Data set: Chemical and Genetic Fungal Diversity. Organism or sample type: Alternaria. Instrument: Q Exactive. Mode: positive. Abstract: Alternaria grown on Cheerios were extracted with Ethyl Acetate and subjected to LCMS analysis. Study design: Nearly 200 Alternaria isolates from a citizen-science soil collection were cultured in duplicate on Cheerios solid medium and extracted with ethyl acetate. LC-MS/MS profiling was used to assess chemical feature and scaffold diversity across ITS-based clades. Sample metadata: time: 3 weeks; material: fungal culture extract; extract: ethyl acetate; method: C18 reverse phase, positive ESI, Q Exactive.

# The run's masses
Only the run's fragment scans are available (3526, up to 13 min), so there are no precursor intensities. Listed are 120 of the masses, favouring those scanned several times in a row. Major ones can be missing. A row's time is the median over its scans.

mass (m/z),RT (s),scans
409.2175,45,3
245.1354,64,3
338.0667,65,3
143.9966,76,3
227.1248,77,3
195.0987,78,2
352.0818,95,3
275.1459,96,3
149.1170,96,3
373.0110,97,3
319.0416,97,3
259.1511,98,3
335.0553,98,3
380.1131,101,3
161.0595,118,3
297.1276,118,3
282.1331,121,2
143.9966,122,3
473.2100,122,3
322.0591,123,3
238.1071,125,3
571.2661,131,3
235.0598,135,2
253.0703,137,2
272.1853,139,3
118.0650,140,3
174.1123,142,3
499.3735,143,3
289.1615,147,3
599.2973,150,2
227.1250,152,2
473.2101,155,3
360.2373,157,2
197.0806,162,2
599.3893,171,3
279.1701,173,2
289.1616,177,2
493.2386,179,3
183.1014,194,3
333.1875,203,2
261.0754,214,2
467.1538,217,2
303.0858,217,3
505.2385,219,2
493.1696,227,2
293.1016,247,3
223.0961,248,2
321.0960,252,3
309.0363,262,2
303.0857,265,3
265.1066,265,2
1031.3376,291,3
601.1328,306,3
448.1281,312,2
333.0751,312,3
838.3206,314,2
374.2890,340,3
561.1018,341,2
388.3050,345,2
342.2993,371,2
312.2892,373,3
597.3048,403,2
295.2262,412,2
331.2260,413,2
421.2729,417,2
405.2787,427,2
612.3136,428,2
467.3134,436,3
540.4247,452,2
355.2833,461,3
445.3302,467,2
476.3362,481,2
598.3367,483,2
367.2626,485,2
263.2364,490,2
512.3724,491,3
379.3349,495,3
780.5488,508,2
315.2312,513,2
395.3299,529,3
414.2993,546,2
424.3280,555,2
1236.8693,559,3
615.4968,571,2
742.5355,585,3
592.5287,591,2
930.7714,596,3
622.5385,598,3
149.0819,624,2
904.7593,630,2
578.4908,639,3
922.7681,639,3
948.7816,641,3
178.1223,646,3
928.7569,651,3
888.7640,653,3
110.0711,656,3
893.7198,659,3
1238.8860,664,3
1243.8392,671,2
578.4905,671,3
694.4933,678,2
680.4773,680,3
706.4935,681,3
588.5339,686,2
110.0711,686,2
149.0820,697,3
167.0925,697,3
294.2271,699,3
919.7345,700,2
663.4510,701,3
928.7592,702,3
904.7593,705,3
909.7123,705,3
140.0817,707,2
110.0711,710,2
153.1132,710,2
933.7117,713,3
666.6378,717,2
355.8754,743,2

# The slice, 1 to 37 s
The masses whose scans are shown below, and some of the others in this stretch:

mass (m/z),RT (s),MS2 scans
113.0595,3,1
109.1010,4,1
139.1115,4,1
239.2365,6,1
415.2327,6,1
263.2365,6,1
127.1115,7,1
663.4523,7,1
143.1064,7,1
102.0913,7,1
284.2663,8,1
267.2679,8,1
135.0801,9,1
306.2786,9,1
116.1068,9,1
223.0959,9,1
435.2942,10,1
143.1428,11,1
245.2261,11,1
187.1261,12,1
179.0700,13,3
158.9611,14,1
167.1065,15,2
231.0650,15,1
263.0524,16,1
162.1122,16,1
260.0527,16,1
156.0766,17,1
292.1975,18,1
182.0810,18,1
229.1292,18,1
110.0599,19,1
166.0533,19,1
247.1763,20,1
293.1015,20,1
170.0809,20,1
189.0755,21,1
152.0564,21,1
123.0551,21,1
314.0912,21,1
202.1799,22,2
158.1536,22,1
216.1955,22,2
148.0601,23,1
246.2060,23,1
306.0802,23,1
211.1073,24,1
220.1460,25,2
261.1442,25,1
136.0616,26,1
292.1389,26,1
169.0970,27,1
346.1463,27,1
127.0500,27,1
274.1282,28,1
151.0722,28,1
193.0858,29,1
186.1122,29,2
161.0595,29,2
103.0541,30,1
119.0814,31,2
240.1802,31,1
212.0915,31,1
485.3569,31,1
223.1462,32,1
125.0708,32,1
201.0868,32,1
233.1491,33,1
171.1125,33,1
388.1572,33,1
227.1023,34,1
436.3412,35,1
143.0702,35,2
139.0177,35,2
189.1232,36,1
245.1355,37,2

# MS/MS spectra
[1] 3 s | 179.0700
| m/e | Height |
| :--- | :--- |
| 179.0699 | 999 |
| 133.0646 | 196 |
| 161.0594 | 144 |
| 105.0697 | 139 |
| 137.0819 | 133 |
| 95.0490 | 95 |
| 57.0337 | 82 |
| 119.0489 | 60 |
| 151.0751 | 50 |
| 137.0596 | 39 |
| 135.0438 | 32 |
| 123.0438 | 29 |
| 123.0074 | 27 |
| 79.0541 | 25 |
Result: Likely formula C10H10O3 ([M+H]+, ion C10H11O3+). (p = 0.87).
Assigned peaks:
  57.0337 = C3H5O+
  79.0541 = C6H7+
  95.0490 = C6H7O+
  105.0697 = C8H9+
  119.0489 = C8H7O+
  123.0438 = C7H7O2+
  133.0646 = C9H9O+
  135.0438 = C8H7O2+
  137.0596 = C8H9O2+
  151.0751 = C9H11O2+
  161.0594 = C10H9O2+
  179.0699 = C10H11O3+ (precursor)

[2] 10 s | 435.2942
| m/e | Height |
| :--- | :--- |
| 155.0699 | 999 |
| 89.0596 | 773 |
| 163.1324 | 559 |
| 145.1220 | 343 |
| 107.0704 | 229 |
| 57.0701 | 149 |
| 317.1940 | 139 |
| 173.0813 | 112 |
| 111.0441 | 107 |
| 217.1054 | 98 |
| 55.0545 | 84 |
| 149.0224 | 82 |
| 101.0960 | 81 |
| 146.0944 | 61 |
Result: [M+H]+, C22H42O8, CCCCOCCOCCOC(=O)CCCCC(=O)OCCOCCOCCCC, Bis[2-(2-butoxyethoxy)ethyl] hexandioate [level 2].
Assigned peaks:
  55.0545 = C4H7+
  57.0701 = C4H9+ (*CCCC)
  89.0596 = C4H9O2+
  101.0960 = C6H13O+ (*CCOCCCC)
  107.0704 = C4H11O3+
  111.0441 = C6H7O2+
  145.1220 = C8H17O2+ (*CCOCCOCCCC)
  155.0699 = C8H11O3+
  163.1324 = C8H19O3+ (*OCCOCCOCCCC)
  173.0813 = C8H13O4+

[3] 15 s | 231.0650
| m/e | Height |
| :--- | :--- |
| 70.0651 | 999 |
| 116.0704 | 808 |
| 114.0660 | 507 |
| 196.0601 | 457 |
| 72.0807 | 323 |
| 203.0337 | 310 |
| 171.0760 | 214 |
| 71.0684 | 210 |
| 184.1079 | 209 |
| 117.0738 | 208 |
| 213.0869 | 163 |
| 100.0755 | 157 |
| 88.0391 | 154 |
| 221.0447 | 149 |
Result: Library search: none. No formula scored well. Mass differences fit C2H4 to 203.0337. Low-mass fragments fit 171.0760 C7H11N2O3+, 116.0704 C5H10NO2+, 114.0660 C4H8N3O+, 100.0755 C5H10NO+, 88.0391 C3H6NO2+, 72.0807 C4H10N+, 70.0651 C4H8N+. Often a marker: 70.0651 (proline immonium); isomers are possible.

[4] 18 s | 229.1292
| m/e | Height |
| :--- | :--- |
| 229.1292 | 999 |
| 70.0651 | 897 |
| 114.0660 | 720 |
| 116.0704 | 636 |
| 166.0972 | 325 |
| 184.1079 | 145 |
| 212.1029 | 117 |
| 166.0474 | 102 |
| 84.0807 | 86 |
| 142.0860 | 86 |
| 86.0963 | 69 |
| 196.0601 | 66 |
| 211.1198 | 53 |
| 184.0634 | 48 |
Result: Likely formula C9H16N4O3 ([M+H]+, ion C9H17N4O3+). (p = 0.96). Likely class: Carboxylic acids and derivatives.
Assigned peaks:
  70.0651 = C4H8N+
  84.0807 = C5H10N+
  86.0963 = C5H12N+
  114.0660 = C4H8N3O+
  116.0704 = C5H10NO2+
  142.0860 = C7H12NO2+
  166.0972 = C8H12N3O+
  184.1079 = C8H14N3O2+
  212.1029 = C9H14N3O3+
  229.1292 = C9H17N4O3+ (precursor)
Candidates for C9H16N4O3 [M+H]+, with the chance of each:
  CC1NC(=NCCCC(N)C(=O)O)N=C1O, p=0.35
  CC1C(=O)NC(=N)N1CCCC(N)C(=O)O, p=0.06
  none of these, p=0.59

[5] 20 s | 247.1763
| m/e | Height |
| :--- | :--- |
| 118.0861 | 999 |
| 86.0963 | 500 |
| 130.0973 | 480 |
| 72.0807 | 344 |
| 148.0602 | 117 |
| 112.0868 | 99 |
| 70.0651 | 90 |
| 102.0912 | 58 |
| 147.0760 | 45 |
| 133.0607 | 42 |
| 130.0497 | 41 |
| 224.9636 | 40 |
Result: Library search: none. Formula candidates: C10H23N4O3+, score 0.15. Low-mass fragments fit 130.0973 C5H12N3O+, 118.0861 C5H12NO2+, 112.0868 C5H10N3+, 102.0912 C5H12NO+, 86.0963 C5H12N+, 72.0807 C4H10N+, 70.0651 C4H8N+. Often a marker: 86.0963 (leucine or isoleucine immonium); isomers are possible.

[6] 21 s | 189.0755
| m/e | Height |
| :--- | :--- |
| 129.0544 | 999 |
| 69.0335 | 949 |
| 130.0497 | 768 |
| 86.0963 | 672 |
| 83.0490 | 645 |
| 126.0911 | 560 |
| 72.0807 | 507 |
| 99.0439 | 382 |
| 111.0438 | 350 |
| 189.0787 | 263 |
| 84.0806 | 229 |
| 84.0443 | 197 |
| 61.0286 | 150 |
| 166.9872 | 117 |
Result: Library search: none. No formula scored well. Mass differences fit C2H4O2 to 129.0544. Low-mass fragments fit 130.0497 C5H8NO3+, 129.0544 C6H9O3+, 126.0911 C7H12NO+, 111.0438 C6H7O2+, 99.0439 C5H7O2+, 84.0806 C5H10N+, 84.0443 C4H6NO+, 83.0490 C5H7O+, 69.0335 C4H5O+, 61.0286 C2H5O2+. Often a marker: 84.0806 (lysine or pipecolate immonium), 84.0443 (glutamate or glutamine fragment); isomers are possible.

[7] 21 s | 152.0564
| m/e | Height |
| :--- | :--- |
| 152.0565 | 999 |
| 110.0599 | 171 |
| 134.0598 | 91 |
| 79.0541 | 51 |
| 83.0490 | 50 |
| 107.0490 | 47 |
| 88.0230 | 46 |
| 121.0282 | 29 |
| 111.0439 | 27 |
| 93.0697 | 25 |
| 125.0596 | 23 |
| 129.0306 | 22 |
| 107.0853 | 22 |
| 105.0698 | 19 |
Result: Tentative composition C5H6N5O+.

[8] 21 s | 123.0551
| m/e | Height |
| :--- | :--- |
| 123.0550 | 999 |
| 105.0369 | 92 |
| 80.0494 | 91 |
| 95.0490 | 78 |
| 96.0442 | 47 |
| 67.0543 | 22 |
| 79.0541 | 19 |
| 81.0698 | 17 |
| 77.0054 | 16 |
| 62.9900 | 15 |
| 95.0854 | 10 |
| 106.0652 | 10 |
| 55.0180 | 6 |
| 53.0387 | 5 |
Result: [M+H]+ of C6H6N2O: Nicotinamide, NC(=O)c1cccnc1.

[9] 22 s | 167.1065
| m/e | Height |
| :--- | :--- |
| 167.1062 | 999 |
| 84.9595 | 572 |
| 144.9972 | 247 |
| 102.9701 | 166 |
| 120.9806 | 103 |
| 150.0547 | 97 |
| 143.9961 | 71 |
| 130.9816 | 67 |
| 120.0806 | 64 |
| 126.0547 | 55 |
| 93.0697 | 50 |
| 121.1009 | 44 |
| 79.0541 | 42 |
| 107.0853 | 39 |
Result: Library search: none. No formula scored well. Low-mass fragments fit 121.1009 C9H13+, 120.0806 C8H10N+, 107.0853 C8H11+, 93.0697 C7H9+, 79.0541 C6H7+.

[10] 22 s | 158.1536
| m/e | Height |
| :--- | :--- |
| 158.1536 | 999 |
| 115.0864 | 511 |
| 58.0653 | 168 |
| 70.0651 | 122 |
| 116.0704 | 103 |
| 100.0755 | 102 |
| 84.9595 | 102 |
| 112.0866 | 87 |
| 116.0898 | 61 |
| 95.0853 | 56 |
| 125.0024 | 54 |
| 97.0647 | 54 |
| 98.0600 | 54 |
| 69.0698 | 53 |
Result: Tentative composition C9H20NO+.

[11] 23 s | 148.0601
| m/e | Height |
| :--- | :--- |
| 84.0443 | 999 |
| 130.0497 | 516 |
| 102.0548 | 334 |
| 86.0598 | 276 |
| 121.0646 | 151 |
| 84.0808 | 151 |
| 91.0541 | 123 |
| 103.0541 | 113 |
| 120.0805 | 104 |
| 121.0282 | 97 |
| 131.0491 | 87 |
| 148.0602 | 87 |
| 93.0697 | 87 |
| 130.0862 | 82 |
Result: Likely glutamic acid, NC(CCC(=O)O)C(=O)O (C5H9NO4, [M+H]+). (p = 0.87).
Assigned peaks:
  84.0443 = C4H6NO+
  86.0598 = C4H8NO+
  102.0548 = C4H8NO2+
  130.0497 = C5H8NO3+
  148.0602 = C5H10NO4+ (precursor)
Candidates for C5H9NO4 [M+H]+, with the chance of each:
  glutamic acid, NC(CCC(=O)O)C(=O)O, p=0.87
  none of these, p=0.13

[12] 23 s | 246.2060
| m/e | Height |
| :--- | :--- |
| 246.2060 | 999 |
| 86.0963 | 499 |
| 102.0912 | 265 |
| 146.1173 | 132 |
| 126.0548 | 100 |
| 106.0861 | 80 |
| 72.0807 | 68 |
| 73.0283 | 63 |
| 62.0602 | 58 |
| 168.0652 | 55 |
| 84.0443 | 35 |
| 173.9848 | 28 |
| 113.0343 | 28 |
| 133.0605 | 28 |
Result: Tentative composition C13H28NO3+. (p = 0.81).
Assigned peaks:
  62.0602 = C2H8NO+
  72.0807 = C4H10N+
  73.0283 = C3H5O2+
  84.0443 = C4H6NO+
  86.0963 = C5H12N+
  102.0912 = C5H12NO+
  106.0861 = C4H12NO2+
  146.1173 = C7H16NO2+
  246.2060 = C13H28NO3+ (precursor)
Candidates for C13H27NO3 [M+H]+, with the chance of each:
  CC1(C)CC(O)CC(C)(C)N1CCOCCO (in silico), p=0.07
  CC(C)(O)CON1C(C)(C)CC(O)CC1(C)C, p=0.04
  none of these, p=0.89

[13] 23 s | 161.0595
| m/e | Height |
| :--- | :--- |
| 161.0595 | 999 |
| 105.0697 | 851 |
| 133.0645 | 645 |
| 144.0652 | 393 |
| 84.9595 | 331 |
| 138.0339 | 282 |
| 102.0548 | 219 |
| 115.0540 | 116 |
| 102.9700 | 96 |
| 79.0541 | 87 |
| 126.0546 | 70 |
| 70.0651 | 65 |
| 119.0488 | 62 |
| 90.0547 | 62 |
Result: The ion is C10H9O2+. This scan alone may not settle the call. (p = 0.98).
Assigned peaks:
  79.0541 = C6H7+
  105.0697 = C8H9+
  115.0540 = C9H7+
  119.0488 = C8H7O+
  133.0645 = C9H9O+
  161.0595 = C10H9O2+ (precursor)

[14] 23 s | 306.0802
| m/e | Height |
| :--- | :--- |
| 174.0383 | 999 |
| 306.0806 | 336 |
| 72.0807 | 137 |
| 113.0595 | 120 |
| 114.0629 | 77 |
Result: Likely Guanosine, Nc1nc2c(ncn2C2OC(CO)C(O)C2O)c(=O)[nH]1 or a close isomer (C10H13N5O5, [M+Na]+). (p = 0.74). Likely class: Purine nucleosides.
Assigned peaks:
  72.0807 = C4H10N+
  113.0595 = C6H9O2+
  174.0383 = C5H5N5NaO+
  306.0806 = C10H13N5NaO5+ (precursor)
Candidates for C10H13N5O5 [M+Na]+, with the chance of each:
  Guanosine, Nc1nc2c(ncn2C2OC(CO)C(O)C2O)c(=O)[nH]1, p=0.38
  none of these, p=0.62

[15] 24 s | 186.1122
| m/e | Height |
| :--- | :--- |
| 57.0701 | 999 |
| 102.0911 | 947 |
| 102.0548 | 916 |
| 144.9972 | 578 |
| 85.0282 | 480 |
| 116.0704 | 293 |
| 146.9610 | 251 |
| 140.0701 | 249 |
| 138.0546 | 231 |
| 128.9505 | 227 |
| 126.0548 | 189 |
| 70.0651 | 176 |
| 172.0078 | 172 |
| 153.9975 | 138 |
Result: Likely formula C9H15NO3 ([M+H]+, ion C9H16NO3+). (p = 0.76).
Assigned peaks:
  57.0701 = C4H9+
  70.0651 = C4H8N+
  85.0282 = C4H5O2+
  102.0548 = C4H8NO2+
  102.0911 = C5H12NO+
  116.0704 = C5H10NO2+
  126.0548 = C6H8NO2+
  138.0546 = C7H8NO2+
  140.0701 = C7H10NO2+
Candidates for C9H15NO3 [M+H]+, with the chance of each:
  CC(=O)CC(=O)NC(=O)CC(C)C (in silico), p=0.07
  2-methyl-N-(3-oxobutanoyl)butanamide, CCC(C)C(=O)NC(=O)CC(C)=O, p=0.06
  N-(3-oxobutanoyl)pentanamide, CCCCC(=O)NC(=O)CC(C)=O, p=0.04
  none of these, p=0.83

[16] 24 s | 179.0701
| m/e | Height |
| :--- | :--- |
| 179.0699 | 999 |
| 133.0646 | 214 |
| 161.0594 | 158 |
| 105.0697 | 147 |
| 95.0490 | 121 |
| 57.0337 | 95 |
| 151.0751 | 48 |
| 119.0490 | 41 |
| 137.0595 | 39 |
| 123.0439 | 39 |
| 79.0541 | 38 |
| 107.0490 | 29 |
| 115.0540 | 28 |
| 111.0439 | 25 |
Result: Likely formula C10H10O3 ([M+H]+, ion C10H11O3+). (p = 0.86).
Assigned peaks:
  57.0337 = C3H5O+
  79.0541 = C6H7+
  95.0490 = C6H7O+
  105.0697 = C8H9+
  107.0490 = C7H7O+
  111.0439 = C6H7O2+
  115.0540 = C9H7+
  119.0490 = C8H7O+
  123.0439 = C7H7O2+
  133.0646 = C9H9O+
  137.0595 = C8H9O2+
  151.0751 = C9H11O2+
  161.0594 = C10H9O2+
  179.0699 = C10H11O3+ (precursor)

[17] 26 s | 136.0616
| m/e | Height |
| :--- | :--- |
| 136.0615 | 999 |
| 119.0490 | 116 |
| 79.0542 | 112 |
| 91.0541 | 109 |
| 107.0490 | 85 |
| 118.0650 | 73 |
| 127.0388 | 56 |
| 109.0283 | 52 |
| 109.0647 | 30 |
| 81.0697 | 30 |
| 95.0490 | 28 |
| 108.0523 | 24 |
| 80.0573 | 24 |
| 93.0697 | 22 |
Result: Tentative composition C5H6N5+.

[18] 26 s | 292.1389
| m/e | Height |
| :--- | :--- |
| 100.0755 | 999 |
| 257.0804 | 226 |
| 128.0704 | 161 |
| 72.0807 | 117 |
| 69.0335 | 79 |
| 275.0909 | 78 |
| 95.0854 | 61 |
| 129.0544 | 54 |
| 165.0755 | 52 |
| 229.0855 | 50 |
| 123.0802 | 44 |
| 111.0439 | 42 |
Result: The ion is C12H22NO7+. (p = 1.00). Likely class: Carboxylic acids and derivatives.
Assigned peaks:
  69.0335 = C4H5O+
  72.0807 = C4H10N+
  95.0854 = C7H11+
  100.0755 = C5H10NO+
  111.0439 = C6H7O2+
  123.0802 = C8H11O+
  128.0704 = C6H10NO2+
  129.0544 = C6H9O3+
  165.0755 = C6H13O5+

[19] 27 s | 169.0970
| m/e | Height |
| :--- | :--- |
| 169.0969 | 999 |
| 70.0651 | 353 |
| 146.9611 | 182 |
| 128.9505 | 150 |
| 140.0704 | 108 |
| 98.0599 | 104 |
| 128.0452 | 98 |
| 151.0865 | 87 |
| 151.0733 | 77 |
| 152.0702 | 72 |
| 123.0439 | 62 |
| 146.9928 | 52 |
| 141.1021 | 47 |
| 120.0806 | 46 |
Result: [M+H]+ of C8H12N2O2; best candidate, uncertain: Cyclo(-Ala-Pro), CC1N=C(O)C2CCCN2C1=O. (p = 0.62).
Assigned peaks:
  70.0651 = C4H8N+
  98.0599 = C5H8NO+
  123.0439 = C7H7O2+
  140.0704 = C7H10NO2+
  141.1021 = C7H13N2O+
  151.0865 = C8H11N2O+
  152.0702 = C8H10NO2+
  169.0969 = C8H13N2O2+ (precursor)
Candidates for C8H12N2O2 [M+H]+, with the chance of each:
  Cyclo(-Ala-Pro), CC1N=C(O)C2CCCN2C1=O, p=0.62
  none of these, p=0.38

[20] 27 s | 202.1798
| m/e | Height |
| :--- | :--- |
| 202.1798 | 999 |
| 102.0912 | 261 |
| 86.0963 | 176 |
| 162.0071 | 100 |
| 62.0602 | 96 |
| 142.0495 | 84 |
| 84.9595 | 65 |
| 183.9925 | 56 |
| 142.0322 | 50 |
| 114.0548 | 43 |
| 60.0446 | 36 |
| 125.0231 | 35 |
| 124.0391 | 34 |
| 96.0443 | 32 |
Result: Likely formula C11H23NO2 ([M+H]+, ion C11H24NO2+).

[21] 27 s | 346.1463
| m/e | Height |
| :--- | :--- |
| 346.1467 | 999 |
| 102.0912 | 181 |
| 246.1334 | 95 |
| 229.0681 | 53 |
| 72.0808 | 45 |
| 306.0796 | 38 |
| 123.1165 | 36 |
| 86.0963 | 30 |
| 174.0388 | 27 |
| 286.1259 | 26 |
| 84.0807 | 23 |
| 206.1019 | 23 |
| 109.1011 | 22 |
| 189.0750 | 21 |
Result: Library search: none. Formula candidates: C13H25NNaO8+, score 0.17. Mass differences fit C2H4O2 to 286.1259. Low-mass fragments fit 123.1165 C9H15+, 109.1011 C8H13+, 102.0912 C5H12NO+, 86.0963 C5H12N+, 84.0807 C5H10N+, 72.0808 C4H10N+. Often a marker: 86.0963 (leucine or isoleucine immonium); isomers are possible.

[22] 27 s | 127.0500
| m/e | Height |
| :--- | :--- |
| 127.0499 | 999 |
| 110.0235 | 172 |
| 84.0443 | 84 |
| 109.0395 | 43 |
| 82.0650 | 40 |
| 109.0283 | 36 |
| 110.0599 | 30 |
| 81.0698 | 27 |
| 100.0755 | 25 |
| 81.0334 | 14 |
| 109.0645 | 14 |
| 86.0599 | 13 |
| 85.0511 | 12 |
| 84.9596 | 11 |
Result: Likely formula C5H6N2O2 ([M+H]+, ion C5H7N2O2+). This scan alone may not settle the call. (p = 0.92).
Assigned peaks:
  84.0443 = C4H6NO+
  109.0395 = C5H5N2O+
  110.0235 = C5H4NO2+
  127.0499 = C5H7N2O2+ (precursor)
Candidates for C5H6N2O2 [M+H]+, with the chance of each:
  Thymine, Cc1cnc(O)nc1O, p=0.13
  none of these, p=0.87

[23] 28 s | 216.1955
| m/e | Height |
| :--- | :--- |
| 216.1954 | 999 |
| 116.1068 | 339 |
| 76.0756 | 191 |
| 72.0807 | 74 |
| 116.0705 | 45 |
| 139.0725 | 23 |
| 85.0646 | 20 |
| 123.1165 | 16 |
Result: Likely formula C12H25NO2 ([M+H]+, ion C12H26NO2+). (p = 0.97).
Assigned peaks:
  72.0807 = C4H10N+
  76.0756 = C3H10NO+
  85.0646 = C5H9O+
  116.0705 = C5H10NO2+
  116.1068 = C6H14NO+
  123.1165 = C9H15+
  216.1954 = C12H26NO2+ (precursor)

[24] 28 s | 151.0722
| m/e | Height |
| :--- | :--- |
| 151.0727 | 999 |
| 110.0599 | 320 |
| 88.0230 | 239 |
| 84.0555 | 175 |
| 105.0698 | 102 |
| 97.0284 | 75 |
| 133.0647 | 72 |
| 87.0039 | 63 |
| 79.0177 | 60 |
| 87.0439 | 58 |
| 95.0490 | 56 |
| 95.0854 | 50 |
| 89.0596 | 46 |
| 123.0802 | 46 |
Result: Tentative composition C7H12NaO2+. Another ion of the same compound would help confirm this.

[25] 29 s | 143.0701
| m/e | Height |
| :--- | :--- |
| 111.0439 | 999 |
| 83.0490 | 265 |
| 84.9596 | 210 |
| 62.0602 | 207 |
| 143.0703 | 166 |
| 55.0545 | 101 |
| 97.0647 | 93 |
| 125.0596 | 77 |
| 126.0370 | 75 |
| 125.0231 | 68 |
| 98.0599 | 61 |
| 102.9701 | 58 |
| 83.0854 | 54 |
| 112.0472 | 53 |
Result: Likely formula C7H10O3 ([M+H]+, ion C7H11O3+). (p = 0.86).
Assigned peaks:
  55.0545 = C4H7+
  83.0490 = C5H7O+
  97.0647 = C6H9O+
  111.0439 = C6H7O2+
  125.0596 = C7H9O2+
  143.0703 = C7H11O3+ (precursor)

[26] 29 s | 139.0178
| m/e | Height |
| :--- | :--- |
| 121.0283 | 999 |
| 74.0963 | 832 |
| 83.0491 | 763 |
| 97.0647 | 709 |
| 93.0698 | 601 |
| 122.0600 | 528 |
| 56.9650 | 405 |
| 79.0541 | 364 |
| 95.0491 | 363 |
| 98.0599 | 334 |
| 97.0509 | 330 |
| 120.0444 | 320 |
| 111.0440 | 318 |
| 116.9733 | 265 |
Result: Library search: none. No formula scored well.

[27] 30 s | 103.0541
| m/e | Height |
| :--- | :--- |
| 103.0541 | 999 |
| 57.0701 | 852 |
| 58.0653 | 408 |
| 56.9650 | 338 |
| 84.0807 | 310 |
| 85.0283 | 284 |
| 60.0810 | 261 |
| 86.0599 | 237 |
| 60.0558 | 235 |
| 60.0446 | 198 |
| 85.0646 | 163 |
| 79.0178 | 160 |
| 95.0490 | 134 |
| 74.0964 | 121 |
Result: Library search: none. No formula scored well.

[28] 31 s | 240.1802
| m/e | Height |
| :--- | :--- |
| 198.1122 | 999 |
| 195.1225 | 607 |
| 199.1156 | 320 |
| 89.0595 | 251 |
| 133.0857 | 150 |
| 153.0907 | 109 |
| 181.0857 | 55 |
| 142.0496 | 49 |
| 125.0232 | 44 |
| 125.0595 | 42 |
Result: Likely formula C10H22O5 ([M+NH4]+, ion C10H26NO5+). Some main peaks are unassigned, so the spectrum may be mixed.

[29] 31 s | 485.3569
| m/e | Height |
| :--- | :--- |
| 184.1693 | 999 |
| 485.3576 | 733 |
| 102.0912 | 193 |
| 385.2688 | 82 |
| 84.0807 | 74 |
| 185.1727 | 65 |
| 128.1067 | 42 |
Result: Tentative composition C26H49N2O6+. (p = 0.50).
Assigned peaks:
  84.0807 = C5H10N+
  102.0912 = C5H12NO+
  128.1067 = C7H14NO+
  184.1693 = C11H22NO+
  385.2688 = C20H37N2O5+
  485.3576 = C26H49N2O6+ (precursor)
Candidates for C26H48N2O6 [M+H]+, with the chance of each:
  CC1(C)CC(O)CC(C)(C)N1CCOC(=O)CCC(=O)OCCN1C(C)(C)CC(O)CC1(C)C (in silico), p=0.16
  none of these, p=0.84

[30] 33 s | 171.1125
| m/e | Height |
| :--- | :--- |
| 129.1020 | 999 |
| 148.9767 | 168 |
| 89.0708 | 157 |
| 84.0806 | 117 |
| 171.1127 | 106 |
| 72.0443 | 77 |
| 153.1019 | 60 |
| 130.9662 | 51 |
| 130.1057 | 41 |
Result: The ion is C8H15N2O2+. (p = 1.00).
Assigned peaks:
  72.0443 = C3H6NO+
  84.0806 = C5H10N+
  89.0708 = C3H9N2O+
  129.1020 = C6H13N2O+
  153.1019 = C8H13N2O+
  171.1127 = C8H15N2O2+ (precursor)

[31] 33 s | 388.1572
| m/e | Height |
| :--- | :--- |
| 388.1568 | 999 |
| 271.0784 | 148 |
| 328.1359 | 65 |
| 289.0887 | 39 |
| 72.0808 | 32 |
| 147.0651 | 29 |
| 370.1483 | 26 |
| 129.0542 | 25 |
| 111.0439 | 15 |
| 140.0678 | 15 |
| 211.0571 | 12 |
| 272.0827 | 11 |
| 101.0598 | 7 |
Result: Likely formula C15H27NO9 ([M+Na]+, ion C15H27NNaO9+). (p = 0.99).
Assigned peaks:
  72.0808 = C4H10N+
  101.0598 = C5H9O2+
  111.0439 = C6H7O2+
  129.0542 = C6H9O3+
  140.0678 = C5H11NNaO2+
  147.0651 = C6H11O4+
  211.0571 = C8H12NaO5+
  271.0784 = C10H16NaO7+
  289.0887 = C10H18NaO8+
  328.1359 = C13H23NNaO7+
  388.1568 = C15H27NNaO9+ (precursor)

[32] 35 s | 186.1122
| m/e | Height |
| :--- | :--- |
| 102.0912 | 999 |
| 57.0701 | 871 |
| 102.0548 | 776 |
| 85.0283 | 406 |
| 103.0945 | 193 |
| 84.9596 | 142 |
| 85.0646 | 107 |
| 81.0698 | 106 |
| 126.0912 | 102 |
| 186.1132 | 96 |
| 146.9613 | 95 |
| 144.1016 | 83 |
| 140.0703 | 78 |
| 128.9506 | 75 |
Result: Likely formula C9H15NO3 ([M+H]+, ion C9H16NO3+). (p = 0.94).
Assigned peaks:
  57.0701 = C4H9+
  81.0698 = C6H9+
  85.0283 = C4H5O2+
  85.0646 = C5H9O+
  102.0548 = C4H8NO2+
  102.0912 = C5H12NO+
  126.0912 = C7H12NO+
  140.0703 = C7H10NO2+
  144.1016 = C7H14NO2+
  186.1132 = C9H16NO3+ (precursor)

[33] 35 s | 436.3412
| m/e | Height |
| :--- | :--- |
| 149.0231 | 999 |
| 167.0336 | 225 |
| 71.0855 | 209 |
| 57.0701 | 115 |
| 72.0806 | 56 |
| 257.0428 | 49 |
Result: Likely formula C26H42O4 ([M+NH4]+, ion C26H46NO4+). (p = 0.97). Likely class: Benzene and substituted derivatives.
Assigned peaks:
  57.0701 = C4H9+
  71.0855 = C5H11+
  149.0231 = C8H5O3+
  167.0336 = C8H7O4+

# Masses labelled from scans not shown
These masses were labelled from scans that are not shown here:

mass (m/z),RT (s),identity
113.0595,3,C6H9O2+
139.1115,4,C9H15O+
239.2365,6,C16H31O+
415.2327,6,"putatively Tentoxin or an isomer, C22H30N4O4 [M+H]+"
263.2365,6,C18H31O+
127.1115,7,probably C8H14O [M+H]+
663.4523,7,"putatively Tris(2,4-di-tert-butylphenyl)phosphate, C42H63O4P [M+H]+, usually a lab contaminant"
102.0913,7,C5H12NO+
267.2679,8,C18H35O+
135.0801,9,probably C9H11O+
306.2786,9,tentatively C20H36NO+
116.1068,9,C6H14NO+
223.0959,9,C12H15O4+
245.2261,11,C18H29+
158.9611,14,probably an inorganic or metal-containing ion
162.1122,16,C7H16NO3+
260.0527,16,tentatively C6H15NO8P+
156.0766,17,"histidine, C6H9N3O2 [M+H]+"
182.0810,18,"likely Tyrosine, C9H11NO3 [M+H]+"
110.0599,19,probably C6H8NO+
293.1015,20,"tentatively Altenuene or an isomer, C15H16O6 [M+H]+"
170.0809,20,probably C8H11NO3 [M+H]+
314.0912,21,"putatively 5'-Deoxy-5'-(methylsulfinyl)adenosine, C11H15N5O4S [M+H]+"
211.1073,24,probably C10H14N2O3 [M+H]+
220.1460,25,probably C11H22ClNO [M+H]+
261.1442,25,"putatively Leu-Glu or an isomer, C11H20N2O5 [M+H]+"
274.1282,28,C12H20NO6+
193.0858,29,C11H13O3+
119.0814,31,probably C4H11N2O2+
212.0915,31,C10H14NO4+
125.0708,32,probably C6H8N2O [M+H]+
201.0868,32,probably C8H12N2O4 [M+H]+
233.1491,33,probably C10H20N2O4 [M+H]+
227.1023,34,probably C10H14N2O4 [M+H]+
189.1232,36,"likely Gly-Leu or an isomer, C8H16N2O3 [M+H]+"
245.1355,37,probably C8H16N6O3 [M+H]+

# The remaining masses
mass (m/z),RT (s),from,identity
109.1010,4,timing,probably [M+H-H2O]+ of the molecule that gives 127.1115 (C8H14O)
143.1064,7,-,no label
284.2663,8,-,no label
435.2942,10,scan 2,"putatively Bis[2-(2-butoxyethoxy)ethyl] hexandioate, C22H42O8 [M+H]+, usually a lab contaminant"
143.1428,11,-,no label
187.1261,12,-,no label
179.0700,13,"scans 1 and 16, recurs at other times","probably C10H10O3 [M+H]+ (perhaps background, or a peak's tail)"
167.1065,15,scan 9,no label
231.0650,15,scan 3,no label
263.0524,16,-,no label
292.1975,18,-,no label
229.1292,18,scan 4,probably C9H16N4O3 [M+H]+
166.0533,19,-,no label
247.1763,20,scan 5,no label
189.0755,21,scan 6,no label
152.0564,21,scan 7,tentatively C5H6N5O+
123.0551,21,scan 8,"likely Nicotinamide, C6H6N2O [M+H]+"
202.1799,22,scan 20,probably C11H23NO2 [M+H]+
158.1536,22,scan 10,tentatively C9H20NO+
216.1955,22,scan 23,probably C12H25NO2 [M+H]+
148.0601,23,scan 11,"likely glutamic acid, C5H9NO4 [M+H]+"
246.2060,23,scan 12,tentatively C13H28NO3+
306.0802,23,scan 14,"likely Guanosine or an isomer, C10H13N5O5 [M+Na]+"
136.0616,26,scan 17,tentatively C5H6N5+
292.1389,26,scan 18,C12H22NO7+
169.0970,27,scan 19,"tentatively Cyclo(-Ala-Pro), C8H12N2O2 [M+H]+"
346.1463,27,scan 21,no label
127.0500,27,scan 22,probably C5H6N2O2 [M+H]+
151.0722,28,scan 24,tentatively C7H12NaO2+
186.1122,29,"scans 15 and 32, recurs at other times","probably C9H15NO3 [M+H]+ (perhaps background, or a peak's tail)"
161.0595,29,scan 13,probably C10H9O2+
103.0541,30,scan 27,no label
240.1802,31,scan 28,probably C10H22O5 [M+NH4]+ (the spectrum may be mixed)
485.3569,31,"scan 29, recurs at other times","tentatively C26H49N2O6+ (perhaps background, or a peak's tail)"
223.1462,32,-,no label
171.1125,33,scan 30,C8H15N2O2+
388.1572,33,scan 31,probably C15H27NO9 [M+Na]+
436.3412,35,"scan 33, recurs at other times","probably C26H42O4 [M+NH4]+ (perhaps background, or a peak's tail)"
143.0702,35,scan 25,probably C7H10O3 [M+H]+
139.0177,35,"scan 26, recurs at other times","no label (perhaps background, or a peak's tail)"

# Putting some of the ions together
- At 7 s, 2 masses probably come from one molecule, C8H14O: 127.1115 [M+H]+ and 109.1010 [M+H-H2O]+.